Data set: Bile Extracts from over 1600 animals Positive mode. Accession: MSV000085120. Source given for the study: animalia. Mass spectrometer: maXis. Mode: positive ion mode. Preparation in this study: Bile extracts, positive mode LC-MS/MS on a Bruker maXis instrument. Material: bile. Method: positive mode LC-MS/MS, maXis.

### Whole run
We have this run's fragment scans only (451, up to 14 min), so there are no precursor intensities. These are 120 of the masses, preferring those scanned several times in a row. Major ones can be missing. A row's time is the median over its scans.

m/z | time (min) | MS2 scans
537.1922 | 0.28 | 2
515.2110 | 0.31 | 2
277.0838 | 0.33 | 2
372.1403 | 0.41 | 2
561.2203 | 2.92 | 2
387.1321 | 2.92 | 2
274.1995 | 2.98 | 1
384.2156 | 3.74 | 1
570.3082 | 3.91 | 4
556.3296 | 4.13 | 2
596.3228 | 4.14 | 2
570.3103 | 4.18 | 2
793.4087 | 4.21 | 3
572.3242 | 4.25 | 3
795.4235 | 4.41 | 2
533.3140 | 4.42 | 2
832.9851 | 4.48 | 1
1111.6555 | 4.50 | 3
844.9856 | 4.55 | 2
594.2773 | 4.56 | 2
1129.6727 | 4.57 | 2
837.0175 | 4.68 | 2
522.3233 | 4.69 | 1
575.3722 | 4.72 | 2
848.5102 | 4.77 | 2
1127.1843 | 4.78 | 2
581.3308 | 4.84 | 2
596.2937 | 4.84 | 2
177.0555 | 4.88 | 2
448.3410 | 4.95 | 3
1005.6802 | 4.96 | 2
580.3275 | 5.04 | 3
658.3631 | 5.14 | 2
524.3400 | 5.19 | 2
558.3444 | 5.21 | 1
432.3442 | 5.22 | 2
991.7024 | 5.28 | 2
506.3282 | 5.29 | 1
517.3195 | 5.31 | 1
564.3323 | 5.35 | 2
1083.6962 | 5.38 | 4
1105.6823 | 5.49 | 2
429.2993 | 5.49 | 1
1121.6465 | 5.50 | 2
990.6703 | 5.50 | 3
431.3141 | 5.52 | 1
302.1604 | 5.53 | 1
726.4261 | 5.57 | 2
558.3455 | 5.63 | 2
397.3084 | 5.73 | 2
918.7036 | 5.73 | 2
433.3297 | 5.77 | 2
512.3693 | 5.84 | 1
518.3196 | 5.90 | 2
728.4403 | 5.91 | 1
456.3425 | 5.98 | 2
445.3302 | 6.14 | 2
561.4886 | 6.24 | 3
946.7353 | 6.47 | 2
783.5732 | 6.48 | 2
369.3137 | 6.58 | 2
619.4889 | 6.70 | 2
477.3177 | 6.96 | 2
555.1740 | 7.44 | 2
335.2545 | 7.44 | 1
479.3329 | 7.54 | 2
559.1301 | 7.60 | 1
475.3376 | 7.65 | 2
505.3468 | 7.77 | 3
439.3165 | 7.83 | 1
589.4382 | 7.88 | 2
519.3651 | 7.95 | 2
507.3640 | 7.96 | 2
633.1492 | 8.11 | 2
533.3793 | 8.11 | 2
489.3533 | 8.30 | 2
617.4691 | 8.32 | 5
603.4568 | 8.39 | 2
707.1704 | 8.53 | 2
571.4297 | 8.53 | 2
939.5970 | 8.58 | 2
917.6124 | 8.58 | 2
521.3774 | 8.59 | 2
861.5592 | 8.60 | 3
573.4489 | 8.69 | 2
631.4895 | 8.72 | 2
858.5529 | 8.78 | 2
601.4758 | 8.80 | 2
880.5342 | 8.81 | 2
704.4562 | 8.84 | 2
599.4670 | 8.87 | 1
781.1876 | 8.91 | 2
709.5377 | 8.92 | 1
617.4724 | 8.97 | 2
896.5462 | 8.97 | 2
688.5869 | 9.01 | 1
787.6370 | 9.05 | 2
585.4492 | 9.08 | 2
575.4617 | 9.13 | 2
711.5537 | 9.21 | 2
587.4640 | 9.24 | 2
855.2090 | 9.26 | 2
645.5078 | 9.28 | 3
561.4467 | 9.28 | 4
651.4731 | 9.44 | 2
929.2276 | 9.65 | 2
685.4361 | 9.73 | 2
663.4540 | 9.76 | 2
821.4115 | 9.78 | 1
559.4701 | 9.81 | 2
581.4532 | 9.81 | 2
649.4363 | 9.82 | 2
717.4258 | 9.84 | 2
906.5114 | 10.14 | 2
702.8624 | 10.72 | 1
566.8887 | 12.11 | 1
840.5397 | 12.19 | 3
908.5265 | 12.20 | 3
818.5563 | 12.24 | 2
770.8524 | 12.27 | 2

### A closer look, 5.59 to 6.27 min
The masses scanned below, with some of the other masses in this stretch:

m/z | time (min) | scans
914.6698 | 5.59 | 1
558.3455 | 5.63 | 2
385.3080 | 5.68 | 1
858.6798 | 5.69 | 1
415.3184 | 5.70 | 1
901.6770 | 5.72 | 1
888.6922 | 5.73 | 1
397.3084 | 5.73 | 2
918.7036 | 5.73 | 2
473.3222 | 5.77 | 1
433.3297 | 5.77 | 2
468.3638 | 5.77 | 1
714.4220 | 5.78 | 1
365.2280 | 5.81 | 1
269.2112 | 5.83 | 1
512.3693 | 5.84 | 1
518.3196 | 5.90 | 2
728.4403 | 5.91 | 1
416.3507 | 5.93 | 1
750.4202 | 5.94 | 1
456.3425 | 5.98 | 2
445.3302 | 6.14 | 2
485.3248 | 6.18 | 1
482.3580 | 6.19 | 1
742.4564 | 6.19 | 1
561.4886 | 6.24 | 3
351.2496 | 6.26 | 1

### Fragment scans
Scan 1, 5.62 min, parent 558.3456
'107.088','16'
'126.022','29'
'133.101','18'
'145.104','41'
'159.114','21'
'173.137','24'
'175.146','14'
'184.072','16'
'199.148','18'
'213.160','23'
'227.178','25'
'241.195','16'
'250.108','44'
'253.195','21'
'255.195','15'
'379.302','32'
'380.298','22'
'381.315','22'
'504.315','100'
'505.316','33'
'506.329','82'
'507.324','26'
Best ion formula, uncertain: C29H52NO7S+. (p = 0.59). Likely class: Steroids and steroid derivatives.
Fragment ions:
126.022: C2H8NO3S+
133.101: C10H13+
145.104: C8H17S+
173.137: C10H21S+
199.148: C15H19+
227.178: C17H23+
241.195: C18H25+
250.108: C13H16NO4+
253.195: C19H25+
255.195: C15H27O3+
504.315: C29H46NO4S+ loss of 3 H2O
Structure candidates for C29H51NO7S [M+H]+, most likely first:
CC(CCCC(C)C1CCC2C3C(O)CC4CC(O)CCC4(C)C3CC(O)C12C)C(=O)NCCS(=O)(=O)O 15%
CC(CCCC(C)C1CCC2C3C(O)CC4CC(O)CC(O)C4(C)C3CCC12C)C(=O)NCCS(=O)(=O)O 4%
not listed 81%

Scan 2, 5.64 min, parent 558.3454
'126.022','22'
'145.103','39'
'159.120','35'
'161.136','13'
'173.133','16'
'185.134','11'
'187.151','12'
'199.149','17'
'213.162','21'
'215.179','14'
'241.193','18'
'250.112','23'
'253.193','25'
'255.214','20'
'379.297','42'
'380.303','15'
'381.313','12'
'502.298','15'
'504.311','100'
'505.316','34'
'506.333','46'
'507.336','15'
[M+H]+ of C29H51NO7S; a weak lead is CC(CCCC(C)C1CCC2C3C(O)CC4CC(O)CCC4(C)C3CC(O)C12C)C(=O)NCCS(=O)(=O)O or something close to it. (p = 0.51). Likely class: Steroids and steroid derivatives.
Fragment ions:
126.022: C2H8NO3S+
145.103: C11H13+
159.120: C9H19S+
161.136: C9H21S+
173.133: C13H17+
185.134: C14H17+
187.151: C11H23S+
199.149: C15H19+
215.179: C16H23+
241.193: C18H25+
250.112: C10H20NO4S+
253.193: C19H25+
255.214: C16H31S+
379.297: C27H39O+
381.313: C27H41O+
Structure candidates for C29H51NO7S [M+H]+, most likely first:
CC(CCCC(C)C1CCC2C3C(O)CC4CC(O)CCC4(C)C3CC(O)C12C)C(=O)NCCS(=O)(=O)O 26%
CC(CCCC(C)C1C(O)CC2C3C(O)CC4CC(O)CCC4(C)C3CCC21C)C(=O)NCCS(=O)(=O)O (in silico) 6%
CC(CCCC(C)C1CCC2C3C(O)CC4CC(O)CC(O)C4(C)C3CCC12C)C(=O)NCCS(=O)(=O)O 5%
not listed 63%

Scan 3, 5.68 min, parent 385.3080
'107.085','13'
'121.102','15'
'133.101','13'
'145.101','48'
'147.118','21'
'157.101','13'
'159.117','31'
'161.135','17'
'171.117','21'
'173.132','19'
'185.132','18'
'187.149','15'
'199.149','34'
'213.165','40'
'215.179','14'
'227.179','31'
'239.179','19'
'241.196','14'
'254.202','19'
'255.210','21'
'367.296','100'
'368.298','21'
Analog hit: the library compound | COC(=O)C(C)=CCCC(C)C1CCC2C3C(O)CC4CC(O)CCC4(C)C3CC(O)C12C | [M+H-2H2O]+ | delta -42.0106 | -C2H2O. (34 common, 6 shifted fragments) Ion formula C26H41O2+.
Fragment ions:
107.085: C8H11+
121.102: C9H13+
133.101: C10H13+
145.101: C11H13+
147.118: C11H15+
157.101: C12H13+
159.117: C12H15+
171.117: C13H15+
173.132: C13H17+
185.132: C14H17+
187.149: C14H19+ loss of C12H22O2
199.149: C15H19+ loss of C11H22O2
213.165: C16H21+ loss of C10H20O2
215.179: C16H23+ loss of C10H18O2
227.179: C17H23+ loss of C9H18O2
239.179: C18H23+ loss of C8H18O2
241.196: C18H25+ loss of C8H16O2
255.210: C19H27+ loss of C7H14O2
367.296: C26H39O+ loss of H2O

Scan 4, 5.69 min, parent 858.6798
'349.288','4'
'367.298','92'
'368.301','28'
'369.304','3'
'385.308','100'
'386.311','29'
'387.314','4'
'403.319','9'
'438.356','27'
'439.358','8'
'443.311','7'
Best ion formula, uncertain: C52H92NO8+. Another ion of the same compound would help confirm this. (p = 0.88).
Fragment ions:
367.298: C26H39O+
385.308: C26H41O2+
403.319: C26H43O3+
438.356: C26H48NO4+
443.311: C28H43O4+

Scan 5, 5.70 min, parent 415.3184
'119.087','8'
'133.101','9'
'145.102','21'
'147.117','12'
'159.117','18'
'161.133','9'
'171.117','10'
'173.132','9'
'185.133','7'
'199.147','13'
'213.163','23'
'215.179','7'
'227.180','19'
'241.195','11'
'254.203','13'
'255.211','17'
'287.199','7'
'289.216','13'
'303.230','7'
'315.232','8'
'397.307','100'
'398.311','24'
Ion formula C27H43O3+; adduct and structure open. (p = 1.00). Likely class: Steroids and steroid derivatives.
Fragment ions:
119.087: C9H11+
133.101: C10H13+
145.102: C11H13+
147.117: C11H15+
159.117: C12H15+
161.133: C12H17+
171.117: C13H15+
173.132: C13H17+
185.133: C14H17+
199.147: C15H19+
213.163: C16H21+
215.179: C16H23+
227.180: C17H23+ loss of C10H20O3
241.195: C18H25+ loss of C9H18O3
255.211: C19H27+ loss of C8H16O3
287.199: C19H27O2+ loss of C8H16O
289.216: C19H29O2+ loss of C8H14O
303.230: C20H31O2+ loss of C7H12O
315.232: C21H31O2+ loss of C6H12O
397.307: C27H41O2+ loss of H2O

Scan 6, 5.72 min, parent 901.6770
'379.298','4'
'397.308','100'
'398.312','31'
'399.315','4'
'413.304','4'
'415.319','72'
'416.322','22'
Ion formula C54H93O10+; adduct and structure open. (p = 0.98). Likely class: Steroids and steroid derivatives.
Fragment ions:
397.308: C27H41O2+
413.304: C27H41O3+
415.319: C27H43O3+

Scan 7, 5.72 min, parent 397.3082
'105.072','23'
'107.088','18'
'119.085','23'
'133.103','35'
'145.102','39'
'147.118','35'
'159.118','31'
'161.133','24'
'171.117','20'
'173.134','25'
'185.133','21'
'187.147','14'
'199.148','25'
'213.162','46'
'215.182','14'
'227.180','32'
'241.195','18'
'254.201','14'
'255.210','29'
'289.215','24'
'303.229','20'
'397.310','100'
Ion formula C27H41O2+; adduct and structure open. (p = 0.99). Likely class: Steroids and steroid derivatives.
Fragment ions:
119.085: C9H11+
133.103: C10H13+
145.102: C11H13+
147.118: C11H15+
159.118: C12H15+
161.133: C12H17+
171.117: C13H15+
173.134: C13H17+
185.133: C14H17+
187.147: C14H19+
199.148: C15H19+ loss of C12H22O2
213.162: C16H21+ loss of C11H20O2
215.182: C16H23+ loss of C11H18O2
227.180: C17H23+ loss of C10H18O2
241.195: C18H25+ loss of C9H16O2
255.210: C19H27+ loss of C8H14O2
289.215: C19H29O2+ loss of C8H12
397.310: C27H41O2+ precursor

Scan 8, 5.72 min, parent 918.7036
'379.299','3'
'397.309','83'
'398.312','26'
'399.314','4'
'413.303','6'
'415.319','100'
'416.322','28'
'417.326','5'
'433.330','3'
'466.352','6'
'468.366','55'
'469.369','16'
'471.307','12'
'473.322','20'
Best ion formula, uncertain: C54H96NO10+. Another ion of the same compound would help confirm this. (p = 0.84).
Fragment ions:
397.309: C27H41O2+
413.303: C27H41O3+
415.319: C27H43O3+
466.352: C27H48NO5+
473.322: C36H41+

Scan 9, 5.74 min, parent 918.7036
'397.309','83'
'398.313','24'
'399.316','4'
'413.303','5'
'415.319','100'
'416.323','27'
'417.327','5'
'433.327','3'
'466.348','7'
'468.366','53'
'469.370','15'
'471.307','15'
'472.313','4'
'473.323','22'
Best ion formula, uncertain: C54H96NO10+. Another ion of the same compound would help confirm this. (p = 0.85).
Fragment ions:
397.309: C27H41O2+
413.303: C27H41O3+
415.319: C27H43O3+
466.348: C34H44N+

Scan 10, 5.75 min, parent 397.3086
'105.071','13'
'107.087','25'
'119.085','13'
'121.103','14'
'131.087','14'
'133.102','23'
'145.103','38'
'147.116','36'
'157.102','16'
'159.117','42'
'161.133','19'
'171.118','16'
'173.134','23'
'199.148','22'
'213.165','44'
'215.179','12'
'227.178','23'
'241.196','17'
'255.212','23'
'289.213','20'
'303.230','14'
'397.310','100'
Likely formula C27H44O4 ([M+H-2H2O]+, ion C27H41O2+). (p = 0.78). Likely class: Steroids and steroid derivatives.
Fragment ions:
105.071: C8H9+
107.087: C8H11+
119.085: C9H11+
131.087: C10H11+
133.102: C10H13+
147.116: C11H15+
157.102: C12H13+
159.117: C12H15+
161.133: C12H17+
171.118: C13H15+
199.148: C15H19+ loss of C12H22O2
213.165: C16H21+ loss of C11H20O2
215.179: C16H23+ loss of C11H18O2
227.178: C17H23+ loss of C10H18O2
241.196: C18H25+ loss of C9H16O2
255.212: C19H27+ loss of C8H14O2
303.230: C20H31O2+ loss of C7H10
397.310: C27H41O2+ precursor

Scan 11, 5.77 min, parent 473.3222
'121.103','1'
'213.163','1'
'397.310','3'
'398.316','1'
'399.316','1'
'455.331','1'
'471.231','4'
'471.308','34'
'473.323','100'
Ion formula C27H46NaO5+; adduct and structure open.

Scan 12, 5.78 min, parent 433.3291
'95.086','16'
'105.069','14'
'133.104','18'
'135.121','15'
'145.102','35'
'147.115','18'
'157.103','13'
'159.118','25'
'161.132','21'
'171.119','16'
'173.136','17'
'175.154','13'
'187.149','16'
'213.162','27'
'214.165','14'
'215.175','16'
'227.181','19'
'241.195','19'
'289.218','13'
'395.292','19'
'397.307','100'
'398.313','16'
Appears at about the same time as scan 10, and together they fit one molecule, C27H44O4, as [M+H-2H2O]+ there and [M+H]+ here. So this ion is probably C27H45O4+.
Fragment ions:
95.086: C7H11+
105.069: C8H9+
145.102: C11H13+
147.115: C11H15+
159.118: C12H15+
161.132: C12H17+
187.149: C14H19+
227.181: C17H23+
241.195: C18H25+ loss of C9H20O4
289.218: C19H29O2+ loss of C8H16O2
397.307: C27H41O2+ loss of 2 H2O

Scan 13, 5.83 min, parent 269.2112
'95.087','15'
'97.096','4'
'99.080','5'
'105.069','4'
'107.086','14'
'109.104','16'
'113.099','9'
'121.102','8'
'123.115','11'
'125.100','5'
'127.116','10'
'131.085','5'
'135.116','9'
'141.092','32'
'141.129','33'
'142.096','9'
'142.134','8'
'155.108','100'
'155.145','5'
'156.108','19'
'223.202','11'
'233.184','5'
Best ion formula, uncertain: C16H29O3+. (p = 0.78).
Fragment ions:
95.087: C7H11+ loss of C9H18O3
99.080: C6H11O+ loss of C10H18O2
105.069: C8H9+
107.086: C8H11+ loss of C8H18O3
121.102: C9H13+ loss of C7H16O3
131.085: C10H11+
135.116: C10H15+ loss of C6H14O3
141.092: C8H13O2+ loss of C8H16O
141.129: C9H17O+ loss of C7H12O2
155.108: C9H15O2+ loss of C7H14O

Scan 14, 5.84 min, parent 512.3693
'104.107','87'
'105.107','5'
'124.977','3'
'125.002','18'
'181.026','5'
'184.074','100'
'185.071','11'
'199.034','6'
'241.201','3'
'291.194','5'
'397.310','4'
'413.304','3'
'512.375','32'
Likely formula C25H54NO7P ([M+H]+, ion C25H55NO7P+). (p = 0.94). Likely class: Glycerophospholipids.
Fragment ions:
104.107: C5H14NO+
181.026: C5H10O5P+
184.074: C5H15NO4P+
397.310: C20H46O5P+ loss of C5H9NO2
512.375: C25H55NO7P+ precursor
Structure candidates for C25H54NO7P [M+H]+, most likely first:
1-O-(2-methoxyhexadecyl)-glycerol-3-phosphocholine, CCCCCCCCCCCCCCC(COCC(O)COP(=O)([O-])OCC[N+](C)(C)C)OC 47%
not listed 53%

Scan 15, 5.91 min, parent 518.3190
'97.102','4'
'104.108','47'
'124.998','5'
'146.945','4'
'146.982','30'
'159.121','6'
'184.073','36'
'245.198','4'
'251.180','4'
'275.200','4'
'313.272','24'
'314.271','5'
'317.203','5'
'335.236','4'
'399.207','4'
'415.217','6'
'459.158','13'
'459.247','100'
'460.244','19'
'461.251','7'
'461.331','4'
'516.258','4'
Likely the lipid LPC 16:0 (C24H50NO7P, [M+Na]+). (p = 0.84).
Fragment ions:
104.108: C5H14NO+
146.982: C2H5NaO4P+
251.180: C19H23+
313.272: C19H37O3+
314.271: C18H36NO3+
459.247: C21H41NaO7P+ loss of C3H9N
460.244: C20H40NNaO7P+ loss of C4H10

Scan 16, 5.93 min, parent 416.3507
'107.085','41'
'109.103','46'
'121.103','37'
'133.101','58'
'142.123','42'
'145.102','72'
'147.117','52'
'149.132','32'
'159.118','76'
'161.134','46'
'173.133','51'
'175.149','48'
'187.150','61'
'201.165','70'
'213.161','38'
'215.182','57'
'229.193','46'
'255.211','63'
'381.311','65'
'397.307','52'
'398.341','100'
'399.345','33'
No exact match. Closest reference: Latimerol, CC(CCCC(CO)CO)C1CCC2C3C(O)CC4CC(O)CCC4(C)C3CC(O)C12C ([M+H-2H2O]+ 417.3363), shifted by -0.9840 (+HN -O). 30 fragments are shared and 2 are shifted. That gives C27H46NO2+. The formula is firmer than the structure.
Fragment ions:
107.085: C8H11+
133.101: C10H13+
145.102: C11H13+
147.117: C11H15+
149.132: C11H17+
159.118: C12H15+
161.134: C12H17+
173.133: C13H17+
175.149: C13H19+
201.165: C15H21+
255.211: C19H27+ loss of C8H19NO2
398.341: C27H44NO+ loss of H2O

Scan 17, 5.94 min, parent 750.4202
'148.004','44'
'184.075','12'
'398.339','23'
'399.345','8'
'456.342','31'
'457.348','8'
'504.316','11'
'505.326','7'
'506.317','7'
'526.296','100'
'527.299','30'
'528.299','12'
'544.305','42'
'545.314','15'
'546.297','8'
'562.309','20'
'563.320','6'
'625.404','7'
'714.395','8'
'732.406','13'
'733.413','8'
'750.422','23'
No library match. Candidate ion formulas, none certain: C43H60NO10+ 0.42.

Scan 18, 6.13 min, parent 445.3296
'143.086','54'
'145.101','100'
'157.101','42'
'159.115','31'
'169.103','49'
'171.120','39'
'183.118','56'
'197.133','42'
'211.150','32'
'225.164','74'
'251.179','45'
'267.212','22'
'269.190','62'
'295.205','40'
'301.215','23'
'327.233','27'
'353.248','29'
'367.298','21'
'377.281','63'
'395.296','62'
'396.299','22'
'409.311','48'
Ion formula C28H45O4+; adduct and structure open. (p = 0.98). Likely class: Steroids and steroid derivatives.
Fragment ions:
143.086: C11H11+
145.101: C11H13+
157.101: C12H13+
169.103: C13H13+
183.118: C14H15+
197.133: C15H17+
211.150: C16H19+
225.164: C17H21+
267.212: C20H27+ loss of C8H18O4
269.190: C19H25O+ loss of C9H20O3
301.215: C20H29O2+ loss of C8H16O2
327.233: C22H31O2+ loss of C6H14O2
367.298: C26H39O+ loss of C2H6O3
377.281: C27H37O+
395.296: C27H39O2+
409.311: C28H41O2+ loss of 2 H2O

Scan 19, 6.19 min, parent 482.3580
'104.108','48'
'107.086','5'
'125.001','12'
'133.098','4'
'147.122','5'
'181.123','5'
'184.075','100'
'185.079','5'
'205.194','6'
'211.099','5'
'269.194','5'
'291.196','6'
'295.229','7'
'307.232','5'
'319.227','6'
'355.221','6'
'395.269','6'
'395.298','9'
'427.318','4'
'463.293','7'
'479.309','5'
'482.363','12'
Ion formula C24H53NO6P+; adduct and structure open. This scan alone may not settle the call.

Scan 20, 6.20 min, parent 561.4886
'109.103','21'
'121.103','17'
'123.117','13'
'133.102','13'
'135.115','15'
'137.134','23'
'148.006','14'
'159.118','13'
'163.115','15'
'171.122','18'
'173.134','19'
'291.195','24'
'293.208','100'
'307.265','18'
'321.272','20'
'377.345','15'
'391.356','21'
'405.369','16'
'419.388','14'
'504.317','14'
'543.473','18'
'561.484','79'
Ion formula C36H65O4+; adduct and structure open. This scan alone may not settle the call.

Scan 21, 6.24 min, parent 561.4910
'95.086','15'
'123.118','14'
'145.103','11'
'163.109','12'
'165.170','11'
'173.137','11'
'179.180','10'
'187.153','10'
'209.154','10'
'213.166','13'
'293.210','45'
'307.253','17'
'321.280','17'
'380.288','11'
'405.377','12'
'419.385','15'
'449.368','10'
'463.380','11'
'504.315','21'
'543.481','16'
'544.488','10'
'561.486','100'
Ion formula C36H65O4+; adduct and structure open. This scan alone may not settle the call.

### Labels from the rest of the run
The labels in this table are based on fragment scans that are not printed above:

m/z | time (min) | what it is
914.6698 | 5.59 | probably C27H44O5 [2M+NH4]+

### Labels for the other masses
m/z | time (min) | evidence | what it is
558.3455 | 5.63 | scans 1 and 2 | tentatively CC(CCCC(C)C1CCC2C3C(O)CC4CC(O)CCC4(C)C3CC(O)C12C)C(=O)NCCS(=O)(=O)O or an isomer, C29H51NO7S [M+H]+
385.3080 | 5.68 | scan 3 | C26H41O2+
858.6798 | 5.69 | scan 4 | tentatively C52H92NO8+
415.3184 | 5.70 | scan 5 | C27H43O3+
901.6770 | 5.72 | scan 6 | C54H93O10+
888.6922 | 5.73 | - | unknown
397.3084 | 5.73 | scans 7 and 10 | probably C27H44O4 [M+H-2H2O]+
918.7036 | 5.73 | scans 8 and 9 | tentatively C54H96NO10+
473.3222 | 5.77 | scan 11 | probably C27H46NaO5+
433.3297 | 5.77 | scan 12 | C27H45O4+
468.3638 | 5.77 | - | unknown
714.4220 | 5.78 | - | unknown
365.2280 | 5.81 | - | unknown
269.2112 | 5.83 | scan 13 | tentatively C16H29O3+
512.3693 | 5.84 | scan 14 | probably C25H54NO7P [M+H]+
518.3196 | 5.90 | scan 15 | likely LPC 16:0, C24H50NO7P [M+Na]+
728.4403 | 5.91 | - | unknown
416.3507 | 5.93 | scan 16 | C27H46NO2+
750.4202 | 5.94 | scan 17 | unknown
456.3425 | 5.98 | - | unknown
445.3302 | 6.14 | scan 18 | C28H45O4+
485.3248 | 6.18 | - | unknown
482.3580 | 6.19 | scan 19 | probably C24H53NO6P+
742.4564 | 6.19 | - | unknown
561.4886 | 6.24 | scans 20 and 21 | probably C36H65O4+
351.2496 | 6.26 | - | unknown